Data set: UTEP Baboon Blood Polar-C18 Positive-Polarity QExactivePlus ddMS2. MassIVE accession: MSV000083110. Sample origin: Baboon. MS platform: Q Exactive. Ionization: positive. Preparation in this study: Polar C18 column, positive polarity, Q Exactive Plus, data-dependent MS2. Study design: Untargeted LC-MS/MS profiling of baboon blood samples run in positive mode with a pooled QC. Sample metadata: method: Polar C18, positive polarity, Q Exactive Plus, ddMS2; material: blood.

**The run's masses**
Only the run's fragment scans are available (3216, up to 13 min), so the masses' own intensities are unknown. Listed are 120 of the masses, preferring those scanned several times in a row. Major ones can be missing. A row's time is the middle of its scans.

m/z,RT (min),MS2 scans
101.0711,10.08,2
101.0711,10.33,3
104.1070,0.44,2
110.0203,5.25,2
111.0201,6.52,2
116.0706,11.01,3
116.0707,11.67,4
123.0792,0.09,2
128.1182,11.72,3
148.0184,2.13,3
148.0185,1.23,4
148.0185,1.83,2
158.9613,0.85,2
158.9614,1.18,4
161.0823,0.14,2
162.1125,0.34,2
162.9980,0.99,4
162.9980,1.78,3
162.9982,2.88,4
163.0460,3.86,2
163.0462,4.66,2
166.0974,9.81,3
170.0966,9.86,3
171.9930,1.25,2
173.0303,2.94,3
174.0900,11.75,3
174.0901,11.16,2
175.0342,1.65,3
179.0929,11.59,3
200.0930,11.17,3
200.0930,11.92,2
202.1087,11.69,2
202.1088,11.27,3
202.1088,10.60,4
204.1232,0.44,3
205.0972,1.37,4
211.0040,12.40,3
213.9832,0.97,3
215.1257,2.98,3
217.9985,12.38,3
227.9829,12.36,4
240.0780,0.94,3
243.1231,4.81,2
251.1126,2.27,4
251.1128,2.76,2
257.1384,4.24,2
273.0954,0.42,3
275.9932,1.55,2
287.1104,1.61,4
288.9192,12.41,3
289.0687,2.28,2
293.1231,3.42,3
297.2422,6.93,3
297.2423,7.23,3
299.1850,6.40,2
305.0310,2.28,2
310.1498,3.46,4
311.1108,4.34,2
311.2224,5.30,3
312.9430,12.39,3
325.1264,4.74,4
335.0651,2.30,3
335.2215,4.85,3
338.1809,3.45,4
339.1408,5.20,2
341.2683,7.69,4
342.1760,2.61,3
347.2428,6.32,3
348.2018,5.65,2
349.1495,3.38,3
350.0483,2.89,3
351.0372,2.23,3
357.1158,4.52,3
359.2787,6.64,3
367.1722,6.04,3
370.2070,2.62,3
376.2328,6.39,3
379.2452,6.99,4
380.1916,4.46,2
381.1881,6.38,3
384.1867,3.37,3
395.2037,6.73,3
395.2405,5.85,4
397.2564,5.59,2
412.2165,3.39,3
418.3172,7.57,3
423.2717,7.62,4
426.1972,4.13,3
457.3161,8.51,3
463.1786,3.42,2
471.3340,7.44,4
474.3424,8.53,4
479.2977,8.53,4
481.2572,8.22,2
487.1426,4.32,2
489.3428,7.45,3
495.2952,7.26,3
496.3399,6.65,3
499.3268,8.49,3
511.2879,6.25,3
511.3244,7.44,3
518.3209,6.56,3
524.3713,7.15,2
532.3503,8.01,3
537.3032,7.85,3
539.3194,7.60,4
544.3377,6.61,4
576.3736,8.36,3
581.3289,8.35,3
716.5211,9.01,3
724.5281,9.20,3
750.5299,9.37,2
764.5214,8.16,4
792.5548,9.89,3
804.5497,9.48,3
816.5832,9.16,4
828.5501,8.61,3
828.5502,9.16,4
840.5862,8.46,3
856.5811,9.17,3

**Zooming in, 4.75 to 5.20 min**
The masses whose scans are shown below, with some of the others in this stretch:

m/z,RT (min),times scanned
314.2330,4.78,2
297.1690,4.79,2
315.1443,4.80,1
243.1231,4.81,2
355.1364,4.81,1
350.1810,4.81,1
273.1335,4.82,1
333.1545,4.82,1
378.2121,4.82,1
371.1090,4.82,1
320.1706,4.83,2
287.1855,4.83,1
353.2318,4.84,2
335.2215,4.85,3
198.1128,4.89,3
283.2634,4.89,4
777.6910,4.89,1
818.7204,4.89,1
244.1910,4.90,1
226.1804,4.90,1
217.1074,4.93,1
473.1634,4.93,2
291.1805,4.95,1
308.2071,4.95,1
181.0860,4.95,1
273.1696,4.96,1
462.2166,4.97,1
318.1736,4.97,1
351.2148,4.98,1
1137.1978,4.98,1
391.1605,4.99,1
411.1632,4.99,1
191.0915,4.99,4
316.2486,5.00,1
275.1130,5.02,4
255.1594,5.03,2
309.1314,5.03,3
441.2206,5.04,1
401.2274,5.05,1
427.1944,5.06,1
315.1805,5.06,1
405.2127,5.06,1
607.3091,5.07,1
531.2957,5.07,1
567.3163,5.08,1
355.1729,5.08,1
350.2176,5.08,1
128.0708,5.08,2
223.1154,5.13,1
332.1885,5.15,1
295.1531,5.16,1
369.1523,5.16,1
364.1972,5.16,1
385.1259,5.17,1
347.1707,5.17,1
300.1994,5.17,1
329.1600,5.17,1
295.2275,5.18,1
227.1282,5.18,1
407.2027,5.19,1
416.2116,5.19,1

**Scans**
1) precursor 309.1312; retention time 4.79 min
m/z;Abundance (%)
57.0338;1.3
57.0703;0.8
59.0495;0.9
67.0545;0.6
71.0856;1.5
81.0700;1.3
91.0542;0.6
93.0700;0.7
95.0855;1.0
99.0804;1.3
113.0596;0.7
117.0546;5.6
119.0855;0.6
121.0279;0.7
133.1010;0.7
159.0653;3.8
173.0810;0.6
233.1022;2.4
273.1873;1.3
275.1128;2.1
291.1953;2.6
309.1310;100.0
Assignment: Tentative composition C14H22NaO6+. This spectrum alone may not be enough to confirm it. Confidence 0.71.
Peak formulas, by exact mass: m/z 309.1310 C14H22NaO6+ (precursor) | m/z 233.1022 C10H17O6+ (loss of C4H5Na) | m/z 173.0810 C8H13O4+ (loss of C6H9NaO2) | m/z 159.0653 C7H11O4+ (loss of C7H11NaO2) | m/z 133.1010 C10H13+ (loss of C4H9NaO6) | m/z 121.0279 C7H5O2+ | m/z 119.0855 C9H11+ (loss of C5H11NaO6) | m/z 117.0546 C5H9O3+ (loss of C9H13NaO3) | m/z 113.0596 C6H9O2+ (loss of C8H13NaO4) | m/z 99.0804 C6H11O+ | m/z 95.0855 C7H11+ | m/z 93.0700 C7H9+ | m/z 91.0542 C7H7+ | m/z 81.0700 C6H9+ | m/z 71.0856 C5H11+ | m/z 67.0545 C5H7+ | m/z 59.0495 C3H7O+ | m/z 57.0703 C4H9+ | m/z 57.0338 C3H5O+

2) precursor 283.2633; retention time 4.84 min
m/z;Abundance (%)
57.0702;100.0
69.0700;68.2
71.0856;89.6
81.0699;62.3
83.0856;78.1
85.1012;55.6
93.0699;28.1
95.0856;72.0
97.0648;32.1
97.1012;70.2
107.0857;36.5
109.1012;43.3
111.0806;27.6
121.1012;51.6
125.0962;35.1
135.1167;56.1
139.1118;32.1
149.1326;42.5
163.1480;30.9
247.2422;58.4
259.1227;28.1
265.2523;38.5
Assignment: The ion is C18H35O2+. Confidence 1.00.
Peak formulas, by exact mass: m/z 265.2523 C18H33O+ (loss of H2O) | m/z 247.2422 C18H31+ (loss of 2 H2O) | m/z 149.1326 C11H17+ | m/z 139.1118 C9H15O+ (loss of C9H20O) | m/z 135.1167 C10H15+ | m/z 125.0962 C8H13O+ (loss of C10H22O) | m/z 121.1012 C9H13+ | m/z 111.0806 C7H11O+ (loss of C11H24O) | m/z 109.1012 C8H13+ (loss of C10H22O2) | m/z 107.0857 C8H11+ | m/z 97.1012 C7H13+ (loss of C11H22O2) | m/z 97.0648 C6H9O+ (loss of C12H26O) | m/z 95.0856 C7H11+ (loss of C11H24O2) | m/z 93.0699 C7H9+ | m/z 85.1012 C6H13+ (loss of C12H22O2) | m/z 83.0856 C6H11+ | m/z 81.0699 C6H9+ | m/z 71.0856 C5H11+ | m/z 69.0700 C5H9+ | m/z 57.0702 C4H9+

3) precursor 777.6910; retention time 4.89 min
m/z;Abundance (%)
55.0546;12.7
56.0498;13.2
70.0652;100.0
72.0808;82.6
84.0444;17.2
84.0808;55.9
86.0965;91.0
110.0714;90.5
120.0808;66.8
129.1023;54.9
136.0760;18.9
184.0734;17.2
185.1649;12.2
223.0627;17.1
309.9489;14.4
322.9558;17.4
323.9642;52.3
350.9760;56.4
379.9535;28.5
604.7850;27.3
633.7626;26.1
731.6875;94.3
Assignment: Precursor loses CH2O2 to 731.6875. Fragments with one fitting formula: 136.0760 C8H10NO+, 129.1023 C6H13N2O+, 120.0808 C8H10N+, 110.0714 C5H8N3+, 86.0965 C5H12N+, 84.0808 C5H10N+, 84.0444 C4H6NO+, 72.0808 C4H10N+, 70.0652 C4H8N+, 56.0498 C3H6N+, 55.0546 C4H7+. Commonly read as 136.0760 (tyrosine immonium), 120.0808 (phenylalanine immonium), 110.0714 (histidine immonium), though other structures fit. No formula scored well. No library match.

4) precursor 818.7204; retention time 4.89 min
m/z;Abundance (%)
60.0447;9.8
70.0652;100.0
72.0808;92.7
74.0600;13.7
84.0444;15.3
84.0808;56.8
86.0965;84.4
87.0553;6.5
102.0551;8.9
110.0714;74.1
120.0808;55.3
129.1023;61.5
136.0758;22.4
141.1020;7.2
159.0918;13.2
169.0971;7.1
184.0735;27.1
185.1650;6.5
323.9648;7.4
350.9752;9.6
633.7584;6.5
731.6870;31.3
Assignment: Fragments with one fitting formula: 169.0971 C8H13N2O2+, 159.0918 C10H11N2+, 141.1020 C7H13N2O+, 136.0758 C8H10NO+, 129.1023 C6H13N2O+, 120.0808 C8H10N+, 110.0714 C5H8N3+, 102.0551 C4H8NO2+, 87.0553 C3H7N2O+, 86.0965 C5H12N+, 84.0808 C5H10N+, 84.0444 C4H6NO+, 74.0600 C3H8NO+, 72.0808 C4H10N+, 70.0652 C4H8N+, 60.0447 C2H6NO+. Commonly read as 136.0758 (tyrosine immonium), 120.0808 (phenylalanine immonium), 110.0714 (histidine immonium), though other structures fit. No formula scored well. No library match.

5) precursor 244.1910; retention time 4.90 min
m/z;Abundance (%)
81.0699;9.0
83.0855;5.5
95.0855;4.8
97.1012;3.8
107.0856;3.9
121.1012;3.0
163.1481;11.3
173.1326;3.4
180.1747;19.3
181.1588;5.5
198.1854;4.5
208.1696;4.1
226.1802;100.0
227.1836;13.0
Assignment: C13H26NO3+; most likely C13H25NO3 as [M+H]+. No structure assigned. Confidence 0.98.
Possible structures for C13H25NO3 [M+H]+ (probability): 13-amino-13-oxotridecanoic acid, NC(=O)CCCCCCCCCCCC(=O)O (in silico) (21%) | none of these (79%)
Peak formulas, by exact mass: m/z 226.1802 C13H24NO2+ (loss of H2O) | m/z 208.1696 C13H22NO+ (loss of 2 H2O) | m/z 198.1854 C12H24NO+ (loss of CH2O2) | m/z 181.1588 C12H21O+ (loss of CH5NO2) | m/z 180.1747 C12H22N+ (loss of CH2O2 + H2O) | m/z 163.1481 C12H19+ | m/z 95.0855 C7H11+ (loss of C6H15NO3) | m/z 83.0855 C6H11+ (loss of C7H15NO3) | m/z 81.0699 C6H9+ (loss of C7H17NO3)

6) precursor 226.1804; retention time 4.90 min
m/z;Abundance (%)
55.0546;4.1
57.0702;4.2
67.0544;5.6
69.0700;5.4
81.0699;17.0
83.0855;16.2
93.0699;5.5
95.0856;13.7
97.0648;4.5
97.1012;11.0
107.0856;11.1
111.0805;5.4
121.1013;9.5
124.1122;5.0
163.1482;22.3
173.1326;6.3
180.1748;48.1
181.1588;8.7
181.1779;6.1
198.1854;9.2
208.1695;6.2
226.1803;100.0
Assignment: Elutes with scan 5, and the two masses fit one molecule, C13H25NO3, as [M+H]+ there and [M+H-H2O]+ here. The ion is then C13H24NO2+.
Peak formulas, by exact mass: m/z 226.1803 C13H24NO2+ (precursor) | m/z 208.1695 C13H22NO+ (loss of H2O) | m/z 198.1854 C12H24NO+ (loss of CO) | m/z 181.1588 C12H21O+ (loss of CH3NO) | m/z 180.1748 C12H22N+ (loss of CH2O2) | m/z 173.1326 C13H17+ (loss of 2 H2O + NH3) | m/z 163.1482 C12H19+ (loss of CH5NO2) | m/z 124.1122 C8H14N+ (loss of C5H10O2) | m/z 121.1013 C9H13+ (loss of C4H11NO2) | m/z 111.0805 C7H11O+ (loss of C6H13NO) | m/z 107.0856 C8H11+ (loss of C5H13NO2) | m/z 97.1012 C7H13+ (loss of C6H11NO2) | m/z 97.0648 C6H9O+ (loss of C7H15NO) | m/z 95.0856 C7H11+ (loss of C6H13NO2) | m/z 93.0699 C7H9+ (loss of C6H15NO2) | m/z 83.0855 C6H11+ (loss of C7H13NO2) | m/z 81.0699 C6H9+ (loss of C7H15NO2) | m/z 69.0700 C5H9+ (loss of C8H15NO2) | m/z 67.0544 C5H7+ (loss of C8H17NO2) | m/z 57.0702 C4H9+ (loss of C9H15NO2) | m/z 55.0546 C4H7+ (loss of C9H17NO2)

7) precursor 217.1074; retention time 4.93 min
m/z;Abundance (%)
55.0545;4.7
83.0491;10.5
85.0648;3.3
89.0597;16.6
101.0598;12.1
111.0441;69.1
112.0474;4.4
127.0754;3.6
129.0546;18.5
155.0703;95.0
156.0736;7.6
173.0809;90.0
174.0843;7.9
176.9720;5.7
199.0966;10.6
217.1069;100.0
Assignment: The ion is C10H17O5+. Confidence 0.99.
Peak formulas, by exact mass: m/z 217.1069 C10H17O5+ (precursor) | m/z 199.0966 C10H15O4+ (loss of H2O) | m/z 173.0809 C8H13O4+ (loss of C2H4O) | m/z 155.0703 C8H11O3+ (loss of C2H6O2) | m/z 129.0546 C6H9O3+ (loss of C4H8O2) | m/z 111.0441 C6H7O2+ (loss of C4H10O3) | m/z 101.0598 C5H9O2+ (loss of C5H8O3) | m/z 89.0597 C4H9O2+ (loss of C6H8O3) | m/z 83.0491 C5H7O+ (loss of C5H10O4) | m/z 55.0545 C4H7+ (loss of C6H10O5)

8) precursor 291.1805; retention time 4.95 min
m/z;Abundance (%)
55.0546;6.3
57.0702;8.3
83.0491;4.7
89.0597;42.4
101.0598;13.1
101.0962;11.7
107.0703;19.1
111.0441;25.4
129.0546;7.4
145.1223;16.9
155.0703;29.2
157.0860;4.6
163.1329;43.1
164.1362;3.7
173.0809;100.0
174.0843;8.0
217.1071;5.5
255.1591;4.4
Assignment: C14H27O6+; most likely C14H26O6 as [M+H]+. No structure assigned. Confidence 0.99.
Possible structures for C14H26O6 [M+H]+ (probability): 6-[2-(2-butoxyethoxy)ethoxy]-6-oxohexanoic acid, CCCCOCCOCCOC(=O)CCCCC(=O)O (46%) | none of these (54%)
Peak formulas, by exact mass: m/z 255.1591 C14H23O4+ (loss of 2 H2O) | m/z 217.1071 C10H17O5+ (loss of C4H10O) | m/z 173.0809 C8H13O4+ (loss of C6H14O2) | m/z 163.1329 C8H19O3+ (loss of C6H8O3) | m/z 157.0860 C8H13O3+ (loss of C6H14O3) | m/z 155.0703 C8H11O3+ | m/z 145.1223 C8H17O2+ (loss of C6H10O4) | m/z 129.0546 C6H9O3+ (loss of C8H18O3) | m/z 111.0441 C6H7O2+ | m/z 107.0703 C4H11O3+ (loss of C10H16O3) | m/z 101.0962 C6H13O+ (loss of C8H14O5) | m/z 101.0598 C5H9O2+ (loss of C9H18O4) | m/z 89.0597 C4H9O2+ | m/z 83.0491 C5H7O+ | m/z 57.0702 C4H9+ | m/z 55.0546 C4H7+

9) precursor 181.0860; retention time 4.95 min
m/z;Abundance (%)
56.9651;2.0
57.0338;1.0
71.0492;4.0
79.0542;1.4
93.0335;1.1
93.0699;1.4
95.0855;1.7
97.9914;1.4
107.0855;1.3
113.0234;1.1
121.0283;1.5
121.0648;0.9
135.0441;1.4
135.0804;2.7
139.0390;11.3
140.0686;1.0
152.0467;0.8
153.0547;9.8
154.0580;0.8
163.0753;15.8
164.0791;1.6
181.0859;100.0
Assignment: The ion is C10H13O3+. Confidence 1.00.
Peak formulas, by exact mass: m/z 181.0859 C10H13O3+ (precursor) | m/z 163.0753 C10H11O2+ (loss of H2O) | m/z 153.0547 C8H9O3+ (loss of C2H4) | m/z 139.0390 C7H7O3+ (loss of C3H6) | m/z 135.0804 C9H11O+ (loss of CH2O2) | m/z 135.0441 C8H7O2+ (loss of C2H6O) | m/z 121.0648 C8H9O+ (loss of C2H4O2) | m/z 121.0283 C7H5O2+ (loss of C3H8O) | m/z 113.0234 C5H5O3+ (loss of C5H8) | m/z 107.0855 C8H11+ (loss of C2H2O3) | m/z 95.0855 C7H11+ (loss of C3H2O3) | m/z 93.0699 C7H9+ (loss of C3H4O3) | m/z 93.0335 C6H5O+ (loss of C4H8O2) | m/z 79.0542 C6H7+ (loss of C4H6O3) | m/z 71.0492 C4H7O+ (loss of C6H6O2) | m/z 57.0338 C3H5O+ (loss of C7H8O2)

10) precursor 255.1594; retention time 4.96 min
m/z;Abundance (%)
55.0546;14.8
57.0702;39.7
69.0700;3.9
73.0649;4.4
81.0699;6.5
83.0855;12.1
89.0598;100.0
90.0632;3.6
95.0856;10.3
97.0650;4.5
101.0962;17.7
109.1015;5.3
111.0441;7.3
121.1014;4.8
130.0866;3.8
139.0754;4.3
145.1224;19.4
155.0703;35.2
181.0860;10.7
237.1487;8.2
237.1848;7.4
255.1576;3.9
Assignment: Tentative composition C14H23O4+. Confidence 0.82.
Peak formulas, by exact mass: m/z 255.1576 C14H23O4+ (precursor) | m/z 237.1487 C14H21O3+ (loss of H2O) | m/z 181.0860 C10H13O3+ (loss of C4H10O) | m/z 155.0703 C8H11O3+ (loss of C6H12O) | m/z 145.1224 C8H17O2+ (loss of C6H6O2) | m/z 139.0754 C8H11O2+ (loss of C6H12O2) | m/z 121.1014 C9H13+ (loss of C5H10O4) | m/z 111.0441 C6H7O2+ (loss of C8H16O2) | m/z 109.1015 C8H13+ (loss of C6H10O4) | m/z 101.0962 C6H13O+ (loss of C8H10O3) | m/z 97.0650 C6H9O+ (loss of C8H14O3) | m/z 95.0856 C7H11+ (loss of C7H12O4) | m/z 83.0855 C6H11+ (loss of C8H12O4) | m/z 81.0699 C6H9+ (loss of C8H14O4) | m/z 73.0649 C4H9O+ (loss of C10H14O3) | m/z 57.0702 C4H9+ (loss of C10H14O4) | m/z 55.0546 C4H7+

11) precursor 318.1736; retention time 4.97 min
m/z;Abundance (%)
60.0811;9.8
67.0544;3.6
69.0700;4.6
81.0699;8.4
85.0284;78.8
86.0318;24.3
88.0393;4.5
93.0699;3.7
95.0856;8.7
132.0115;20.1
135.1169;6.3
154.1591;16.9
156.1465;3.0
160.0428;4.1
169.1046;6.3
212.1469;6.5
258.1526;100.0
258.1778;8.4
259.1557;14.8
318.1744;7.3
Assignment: Precursor loses C2H4O2 to 258.1526. Fragments with one fitting formula: 154.1591 C10H20N+, 135.1169 C10H15+, 95.0856 C7H11+, 85.0284 C4H5O2+, 81.0699 C6H9+, 60.0811 C3H10N+. Commonly read as 85.0284 (the acylcarnitine marker), though other structures fit. Formula candidates: C15H28NO4S+ 0.44. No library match.

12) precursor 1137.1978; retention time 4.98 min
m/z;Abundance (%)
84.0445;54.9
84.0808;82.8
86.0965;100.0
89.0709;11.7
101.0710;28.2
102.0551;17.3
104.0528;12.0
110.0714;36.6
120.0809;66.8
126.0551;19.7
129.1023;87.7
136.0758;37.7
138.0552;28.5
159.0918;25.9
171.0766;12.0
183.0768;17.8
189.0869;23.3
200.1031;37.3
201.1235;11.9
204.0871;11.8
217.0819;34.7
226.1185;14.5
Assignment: Fragments with one fitting formula: 171.0766 C7H11N2O3+, 159.0918 C10H11N2+, 138.0552 C7H8NO2+, 136.0758 C8H10NO+, 129.1023 C6H13N2O+, 126.0551 C6H8NO2+, 120.0809 C8H10N+, 110.0714 C5H8N3+, 102.0551 C4H8NO2+, 101.0710 C4H9N2O+, 89.0709 C3H9N2O+, 86.0965 C5H12N+, 84.0808 C5H10N+, 84.0445 C4H6NO+. Commonly read as 159.0918 (tryptophan immonium), 136.0758 (tyrosine immonium), 120.0809 (phenylalanine immonium), though other structures fit. No formula scored well. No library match.

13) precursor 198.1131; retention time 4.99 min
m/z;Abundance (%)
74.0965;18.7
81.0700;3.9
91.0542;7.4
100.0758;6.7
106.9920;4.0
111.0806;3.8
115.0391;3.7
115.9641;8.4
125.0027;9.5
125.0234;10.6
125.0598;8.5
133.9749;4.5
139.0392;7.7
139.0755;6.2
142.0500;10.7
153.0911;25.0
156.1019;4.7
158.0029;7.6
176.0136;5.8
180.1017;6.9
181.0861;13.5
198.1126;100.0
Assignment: The ion is C10H16NO3+. Confidence 1.00.
Peak formulas, by exact mass: m/z 198.1126 C10H16NO3+ (precursor) | m/z 181.0861 C10H13O3+ (loss of NH3) | m/z 180.1017 C10H14NO2+ (loss of H2O) | m/z 156.1019 C8H14NO2+ (loss of C2H2O) | m/z 153.0911 C9H13O2+ (loss of CH3NO) | m/z 142.0500 C6H8NO3+ (loss of C4H8) | m/z 139.0755 C8H11O2+ (loss of C2H5NO) | m/z 139.0392 C7H7O3+ (loss of C3H9N) | m/z 125.0598 C7H9O2+ (loss of C3H7NO) | m/z 125.0234 C6H5O3+ (loss of C4H11N) | m/z 115.0391 C5H7O3+ (loss of C5H9N) | m/z 111.0806 C7H11O+ (loss of C3H5NO2) | m/z 100.0758 C5H10NO+ (loss of C5H6O2) | m/z 91.0542 C7H7+ (loss of C3H9NO3) | m/z 81.0700 C6H9+ (loss of C4H7NO3) | m/z 74.0965 C4H12N+ (loss of C6H4O3)

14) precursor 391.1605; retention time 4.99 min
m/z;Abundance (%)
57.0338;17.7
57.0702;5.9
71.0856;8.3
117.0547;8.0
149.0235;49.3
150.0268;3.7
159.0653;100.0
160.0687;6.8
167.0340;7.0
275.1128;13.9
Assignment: C17H27O10+ fits the precursor's mass; [M+H]+ of C17H26O10. Structure not assigned.
Peak formulas, by exact mass: m/z 275.1128 C12H19O7+ (loss of C5H8O3) | m/z 167.0340 C8H7O4+ | m/z 159.0653 C7H11O4+ | m/z 149.0235 C8H5O3+ | m/z 117.0547 C5H9O3+ | m/z 71.0856 C5H11+ | m/z 57.0702 C4H9+ | m/z 57.0338 C3H5O+

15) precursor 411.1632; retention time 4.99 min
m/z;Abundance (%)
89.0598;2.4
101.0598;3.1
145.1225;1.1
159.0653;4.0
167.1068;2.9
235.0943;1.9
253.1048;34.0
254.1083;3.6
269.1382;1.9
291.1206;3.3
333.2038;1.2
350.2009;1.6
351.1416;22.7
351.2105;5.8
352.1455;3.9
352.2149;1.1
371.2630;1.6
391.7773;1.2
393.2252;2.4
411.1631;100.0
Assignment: Precursor loses C2H4O2 to 351.1416. Fragments with one fitting formula: 159.0653 C7H11O4+, 101.0598 C5H9O2+, 89.0598 C4H9O2+. No formula scored well. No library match.

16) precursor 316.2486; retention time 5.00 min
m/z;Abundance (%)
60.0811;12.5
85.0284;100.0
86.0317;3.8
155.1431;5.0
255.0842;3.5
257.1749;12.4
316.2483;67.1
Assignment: CAR 10:0, C17H33NO4, [M+H]+ (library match).
Peak formulas, by exact mass: m/z 316.2483 C17H34NO4+ (precursor) | m/z 257.1749 C14H25O4+ (loss of C3H9N) | m/z 155.1431 C10H19O+ (loss of C7H15NO3) | m/z 85.0284 C4H5O2+ | m/z 60.0811 C3H10N+

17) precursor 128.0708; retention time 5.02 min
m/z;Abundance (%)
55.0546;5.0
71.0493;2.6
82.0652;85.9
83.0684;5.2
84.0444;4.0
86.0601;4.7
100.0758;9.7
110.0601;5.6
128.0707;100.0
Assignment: The ion is C6H10NO2+. Confidence 1.00.
Peak formulas, by exact mass: m/z 128.0707 C6H10NO2+ (precursor) | m/z 110.0601 C6H8NO+ (loss of H2O) | m/z 100.0758 C5H10NO+ (loss of CO) | m/z 86.0601 C4H8NO+ (loss of C2H2O) | m/z 84.0444 C4H6NO+ (loss of C2H4O) | m/z 82.0652 C5H8N+ (loss of CH2O2) | m/z 55.0546 C4H7+ (loss of C2H3NO2)

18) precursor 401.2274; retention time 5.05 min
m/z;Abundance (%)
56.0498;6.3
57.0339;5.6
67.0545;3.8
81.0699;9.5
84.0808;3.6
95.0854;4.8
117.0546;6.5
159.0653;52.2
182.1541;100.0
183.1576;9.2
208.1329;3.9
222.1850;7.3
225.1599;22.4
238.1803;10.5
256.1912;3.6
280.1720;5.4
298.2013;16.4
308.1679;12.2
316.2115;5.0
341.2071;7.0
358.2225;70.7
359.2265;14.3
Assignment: Precursor loses HNCO to 358.2225. Fragments with one fitting formula: 159.0653 C7H11O4+, 117.0546 C5H9O3+, 81.0699 C6H9+, 57.0339 C3H5O+, 56.0498 C3H6N+. Formula candidates: C19H33N2O7+ 0.18. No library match.

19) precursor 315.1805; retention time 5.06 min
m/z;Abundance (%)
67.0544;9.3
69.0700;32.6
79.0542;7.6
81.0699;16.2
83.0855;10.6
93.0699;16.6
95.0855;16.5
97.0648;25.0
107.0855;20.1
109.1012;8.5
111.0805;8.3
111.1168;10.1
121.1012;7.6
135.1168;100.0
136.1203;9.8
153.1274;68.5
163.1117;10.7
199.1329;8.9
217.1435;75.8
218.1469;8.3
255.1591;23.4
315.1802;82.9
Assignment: The ion is C16H27O6+. Confidence 0.97.
Peak formulas, by exact mass: m/z 315.1802 C16H27O6+ (precursor) | m/z 255.1591 C14H23O4+ (loss of C2H4O2) | m/z 217.1435 C11H21O4+ (loss of C5H6O2) | m/z 199.1329 C11H19O3+ (loss of C5H8O3) | m/z 163.1117 C11H15O+ (loss of C5H12O5) | m/z 153.1274 C10H17O+ (loss of C6H10O5) | m/z 135.1168 C10H15+ (loss of C6H12O6) | m/z 121.1012 C9H13+ (loss of C7H14O6) | m/z 111.1168 C8H15+ | m/z 111.0805 C7H11O+ | m/z 109.1012 C8H13+ | m/z 107.0855 C8H11+ | m/z 97.0648 C6H9O+ | m/z 95.0855 C7H11+ | m/z 93.0699 C7H9+ | m/z 83.0855 C6H11+ | m/z 81.0699 C6H9+ | m/z 79.0542 C6H7+ | m/z 69.0700 C5H9+ | m/z 67.0544 C5H7+

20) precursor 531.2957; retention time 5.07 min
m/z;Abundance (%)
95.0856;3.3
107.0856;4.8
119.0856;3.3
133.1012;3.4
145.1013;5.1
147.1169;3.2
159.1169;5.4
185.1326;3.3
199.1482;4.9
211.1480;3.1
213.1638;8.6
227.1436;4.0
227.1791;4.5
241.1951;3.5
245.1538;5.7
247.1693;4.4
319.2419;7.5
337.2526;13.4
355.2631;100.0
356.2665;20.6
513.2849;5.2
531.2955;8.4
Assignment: The ion is C30H43O8+. Confidence 0.99.
Peak formulas, by exact mass: m/z 531.2955 C30H43O8+ (precursor) | m/z 513.2849 C30H41O7+ (loss of H2O) | m/z 355.2631 C24H35O2+ (loss of C6H8O6) | m/z 337.2526 C24H33O+ (loss of C6H10O7) | m/z 319.2419 C24H31+ | m/z 247.1693 C16H23O2+ | m/z 245.1538 C16H21O2+ | m/z 227.1791 C17H23+ | m/z 213.1638 C16H21+ | m/z 199.1482 C15H19+ | m/z 159.1169 C12H15+ | m/z 145.1013 C11H13+ | m/z 107.0856 C8H11+

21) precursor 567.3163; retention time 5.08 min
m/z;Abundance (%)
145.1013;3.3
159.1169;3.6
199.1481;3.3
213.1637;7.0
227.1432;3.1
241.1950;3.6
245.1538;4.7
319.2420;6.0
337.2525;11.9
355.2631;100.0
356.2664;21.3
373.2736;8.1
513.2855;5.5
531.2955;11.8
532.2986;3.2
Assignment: Neutral formula C30H48O11 ([M+H-H2O]+); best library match Cholic acid glucuronide, SMILES CC(CCC(=O)O)C1CCC2C3C(O)CC4CC(OC5OC(C(=O)O)C(O)C(O)C5O)CCC4(C)C3CC(O)C12C. Regioisomers cannot be ruled out by MS2. Class: Lipids and lipid-like molecules > Steroids and steroid derivatives.
Peak formulas, by exact mass: m/z 531.2955 C30H43O8+ (loss of 2 H2O) | m/z 513.2855 C30H41O7+ (loss of 3 H2O) | m/z 373.2736 C24H37O3+ (loss of C6H10O7) | m/z 355.2631 C24H35O2+ | m/z 337.2525 C24H33O+ | m/z 245.1538 C16H21O2+ | m/z 241.1950 C18H25+ | m/z 227.1432 C16H19O+ | m/z 213.1637 C16H21+ | m/z 199.1481 C15H19+ | m/z 159.1169 C12H15+ | m/z 145.1013 C11H13+

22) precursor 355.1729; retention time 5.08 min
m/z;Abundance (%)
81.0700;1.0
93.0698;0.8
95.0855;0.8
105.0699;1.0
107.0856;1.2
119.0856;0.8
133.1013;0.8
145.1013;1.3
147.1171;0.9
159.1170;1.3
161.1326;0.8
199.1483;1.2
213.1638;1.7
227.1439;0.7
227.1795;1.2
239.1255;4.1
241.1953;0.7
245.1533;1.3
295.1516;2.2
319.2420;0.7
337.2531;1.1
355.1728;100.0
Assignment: Tentative composition C16H28NaO7+. Another ion of the same compound would help confirm this. Confidence 0.77.
Peak formulas, by exact mass: m/z 355.1728 C16H28NaO7+ (precursor) | m/z 295.1516 C14H24NaO5+ (loss of C2H4O2) | m/z 239.1255 C11H20NaO4+ (loss of C5H8O3) | m/z 199.1483 C15H19+ | m/z 161.1326 C12H17+ | m/z 159.1170 C12H15+ | m/z 147.1171 C11H15+ | m/z 145.1013 C11H13+ | m/z 133.1013 C10H13+ | m/z 119.0856 C9H11+ | m/z 107.0856 C8H11+ | m/z 105.0699 C8H9+ | m/z 95.0855 C7H11+ | m/z 93.0698 C7H9+ | m/z 81.0700 C6H9+

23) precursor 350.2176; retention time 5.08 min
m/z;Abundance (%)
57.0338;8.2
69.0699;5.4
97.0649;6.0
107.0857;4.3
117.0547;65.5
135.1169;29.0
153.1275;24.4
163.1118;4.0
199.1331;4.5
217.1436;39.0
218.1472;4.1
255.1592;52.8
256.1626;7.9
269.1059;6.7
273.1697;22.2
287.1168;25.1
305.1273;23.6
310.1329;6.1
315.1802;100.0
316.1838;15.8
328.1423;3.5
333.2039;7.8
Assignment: Tentative composition C16H32NO7+.
Peak formulas, by exact mass: m/z 315.1802 C16H27O6+ (loss of H2O + NH3) | m/z 273.1697 C14H25O5+ (loss of C2H7NO2) | m/z 255.1592 C14H23O4+ | m/z 217.1436 C11H21O4+ (loss of C5H11NO3) | m/z 199.1331 C11H19O3+ (loss of C5H13NO4) | m/z 163.1118 C11H15O+ | m/z 153.1275 C10H17O+ (loss of C6H15NO6) | m/z 135.1169 C10H15+ | m/z 117.0547 C5H9O3+ | m/z 107.0857 C8H11+ | m/z 97.0649 C6H9O+ | m/z 69.0699 C5H9+ | m/z 57.0338 C3H5O+

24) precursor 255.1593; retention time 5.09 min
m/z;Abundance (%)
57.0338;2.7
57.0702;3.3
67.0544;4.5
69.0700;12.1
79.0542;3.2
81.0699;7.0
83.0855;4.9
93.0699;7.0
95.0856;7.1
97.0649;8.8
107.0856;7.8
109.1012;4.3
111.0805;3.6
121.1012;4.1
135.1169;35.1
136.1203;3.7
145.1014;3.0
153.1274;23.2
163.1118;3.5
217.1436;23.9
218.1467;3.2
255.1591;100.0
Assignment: The ion is C14H23O4+. Confidence 0.93.
Peak formulas, by exact mass: m/z 255.1591 C14H23O4+ (precursor) | m/z 217.1436 C11H21O4+ (loss of C3H2) | m/z 163.1118 C11H15O+ (loss of C3H8O3) | m/z 153.1274 C10H17O+ (loss of C4H6O3) | m/z 145.1014 C11H13+ | m/z 135.1169 C10H15+ (loss of C4H8O4) | m/z 121.1012 C9H13+ (loss of C5H10O4) | m/z 111.0805 C7H11O+ (loss of C7H12O3) | m/z 109.1012 C8H13+ (loss of C6H10O4) | m/z 107.0856 C8H11+ (loss of C6H12O4) | m/z 97.0649 C6H9O+ (loss of C8H14O3) | m/z 95.0856 C7H11+ (loss of C7H12O4) | m/z 93.0699 C7H9+ (loss of C7H14O4) | m/z 83.0855 C6H11+ (loss of C8H12O4) | m/z 81.0699 C6H9+ (loss of C8H14O4) | m/z 79.0542 C6H7+ (loss of C8H16O4) | m/z 69.0700 C5H9+ (loss of C9H14O4) | m/z 67.0544 C5H7+ (loss of C9H16O4) | m/z 57.0702 C4H9+ (loss of C10H14O4) | m/z 57.0338 C3H5O+ (loss of C11H18O3)

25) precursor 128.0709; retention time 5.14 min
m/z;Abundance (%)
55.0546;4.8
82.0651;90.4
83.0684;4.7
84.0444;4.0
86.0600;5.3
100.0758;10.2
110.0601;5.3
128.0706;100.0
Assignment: The ion is C6H10NO2+. Confidence 1.00. Class: Carboxylic acids and derivatives.
Peak formulas, by exact mass: m/z 128.0706 C6H10NO2+ (precursor) | m/z 110.0601 C6H8NO+ (loss of H2O) | m/z 100.0758 C5H10NO+ (loss of CO) | m/z 86.0600 C4H8NO+ (loss of C2H2O) | m/z 84.0444 C4H6NO+ (loss of C2H4O) | m/z 82.0651 C5H8N+ (loss of CH2O2) | m/z 55.0546 C4H7+ (loss of C2H3NO2)

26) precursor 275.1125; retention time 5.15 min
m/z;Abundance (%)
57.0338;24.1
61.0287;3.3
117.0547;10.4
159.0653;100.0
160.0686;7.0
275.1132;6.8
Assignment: Tentative composition C12H19O7+. A better scan would help confirm this. Confidence 0.69.
Peak formulas, by exact mass: m/z 275.1132 C12H19O7+ (precursor) | m/z 159.0653 C7H11O4+ (loss of C5H8O3) | m/z 117.0547 C5H9O3+ (loss of C7H10O4) | m/z 57.0338 C3H5O+

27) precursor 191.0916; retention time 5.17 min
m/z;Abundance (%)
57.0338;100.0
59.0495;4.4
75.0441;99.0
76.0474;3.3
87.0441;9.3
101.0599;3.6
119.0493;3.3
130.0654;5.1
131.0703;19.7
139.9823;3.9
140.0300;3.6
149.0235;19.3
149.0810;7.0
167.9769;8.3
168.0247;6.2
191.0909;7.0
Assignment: C8H15O5+; most likely C8H14O5 as [M+H]+. No structure assigned. Confidence 0.78.
Peak formulas, by exact mass: m/z 191.0909 C8H15O5+ (precursor) | m/z 149.0810 C6H13O4+ (loss of C2H2O) | m/z 131.0703 C6H11O3+ (loss of C2H4O2) | m/z 87.0441 C4H7O2+ (loss of C4H8O3) | m/z 75.0441 C3H7O2+ (loss of C5H8O3) | m/z 59.0495 C3H7O+ (loss of C5H8O4) | m/z 57.0338 C3H5O+ (loss of C5H10O4)

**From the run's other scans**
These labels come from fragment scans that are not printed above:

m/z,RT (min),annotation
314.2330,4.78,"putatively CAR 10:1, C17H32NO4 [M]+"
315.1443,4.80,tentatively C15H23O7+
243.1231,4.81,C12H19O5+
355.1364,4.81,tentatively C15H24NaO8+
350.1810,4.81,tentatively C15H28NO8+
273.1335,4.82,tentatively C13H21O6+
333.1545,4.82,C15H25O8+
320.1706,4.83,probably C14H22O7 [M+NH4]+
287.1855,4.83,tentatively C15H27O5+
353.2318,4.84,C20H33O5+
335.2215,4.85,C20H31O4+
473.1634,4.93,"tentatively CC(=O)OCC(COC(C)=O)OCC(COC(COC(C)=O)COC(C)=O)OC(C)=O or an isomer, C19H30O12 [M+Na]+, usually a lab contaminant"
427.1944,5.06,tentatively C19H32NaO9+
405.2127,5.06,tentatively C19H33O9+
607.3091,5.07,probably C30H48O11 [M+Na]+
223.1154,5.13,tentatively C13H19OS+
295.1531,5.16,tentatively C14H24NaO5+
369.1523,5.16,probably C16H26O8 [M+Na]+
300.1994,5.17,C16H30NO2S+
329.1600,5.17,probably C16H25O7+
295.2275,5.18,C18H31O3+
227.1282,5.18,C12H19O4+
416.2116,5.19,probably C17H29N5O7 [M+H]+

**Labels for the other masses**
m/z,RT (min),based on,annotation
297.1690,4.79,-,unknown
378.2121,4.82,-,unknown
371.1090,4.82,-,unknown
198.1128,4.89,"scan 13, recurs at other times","C10H16NO3+ (perhaps background, or a peak's tail)"
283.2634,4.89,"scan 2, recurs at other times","C18H35O2+ (perhaps background, or a peak's tail)"
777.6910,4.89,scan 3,unknown
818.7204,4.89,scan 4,unknown
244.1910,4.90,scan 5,probably C13H25NO3 [M+H]+
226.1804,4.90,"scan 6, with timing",probably [M+H-H2O]+ of the molecule that gives 244.1910 (C13H25NO3)
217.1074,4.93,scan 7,C10H17O5+
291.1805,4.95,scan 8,probably C14H26O6 [M+H]+
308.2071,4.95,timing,probably [M+NH4]+ of the molecule that gives 291.1805 (C14H26O6)
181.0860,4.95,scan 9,C10H13O3+
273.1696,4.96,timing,probably [M+H-H2O]+ of the molecule that gives 291.1805 (C14H26O6)
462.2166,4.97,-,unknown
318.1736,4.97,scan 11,unknown
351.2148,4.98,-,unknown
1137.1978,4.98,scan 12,unknown
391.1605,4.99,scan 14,probably C17H26O10 [M+H]+
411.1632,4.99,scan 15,unknown
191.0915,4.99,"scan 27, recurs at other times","probably C8H14O5 [M+H]+ (perhaps background, or a peak's tail)"
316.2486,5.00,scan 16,"putatively CAR 10:0, C17H33NO4 [M+H]+"
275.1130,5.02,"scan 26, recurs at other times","tentatively C12H19O7+ (perhaps background, or a peak's tail)"
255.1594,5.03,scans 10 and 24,tentatively C14H23O4+
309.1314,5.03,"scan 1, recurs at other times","tentatively C14H22NaO6+ (perhaps background, or a peak's tail)"
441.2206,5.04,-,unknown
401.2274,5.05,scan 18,unknown
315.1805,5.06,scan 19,C16H27O6+
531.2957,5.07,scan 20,C30H43O8+
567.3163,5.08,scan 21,"putatively Cholic acid glucuronide or an isomer, C30H48O11 [M+H-H2O]+"
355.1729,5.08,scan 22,tentatively C16H28NaO7+
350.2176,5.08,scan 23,tentatively C16H32NO7+
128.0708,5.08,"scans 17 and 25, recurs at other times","C6H10NO2+ (perhaps background, or a peak's tail)"
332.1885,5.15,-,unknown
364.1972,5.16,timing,probably [M+NH4]+ of the molecule that gives 369.1523 (C16H26O8)
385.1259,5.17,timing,probably [M+K]+ of the molecule that gives 369.1523 (C16H26O8)
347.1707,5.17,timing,probably [M+H]+ of the molecule that gives 369.1523 (C16H26O8)
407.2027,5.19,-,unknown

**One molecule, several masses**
- At 4.90 min, 2 masses probably come from one molecule, C13H25NO3: 244.1910 [M+H]+ and 226.1804 [M+H-H2O]+.
- At 4.95 min, 3 masses probably come from one molecule, C14H26O6: 291.1805 [M+H]+, 308.2071 [M+NH4]+ and 273.1696 [M+H-H2O]+.
- At 5.16 min, 4 masses probably come from one molecule, C16H26O8: 369.1523 [M+Na]+, 347.1707 [M+H]+, 364.1972 [M+NH4]+ and 385.1259 [M+K]+.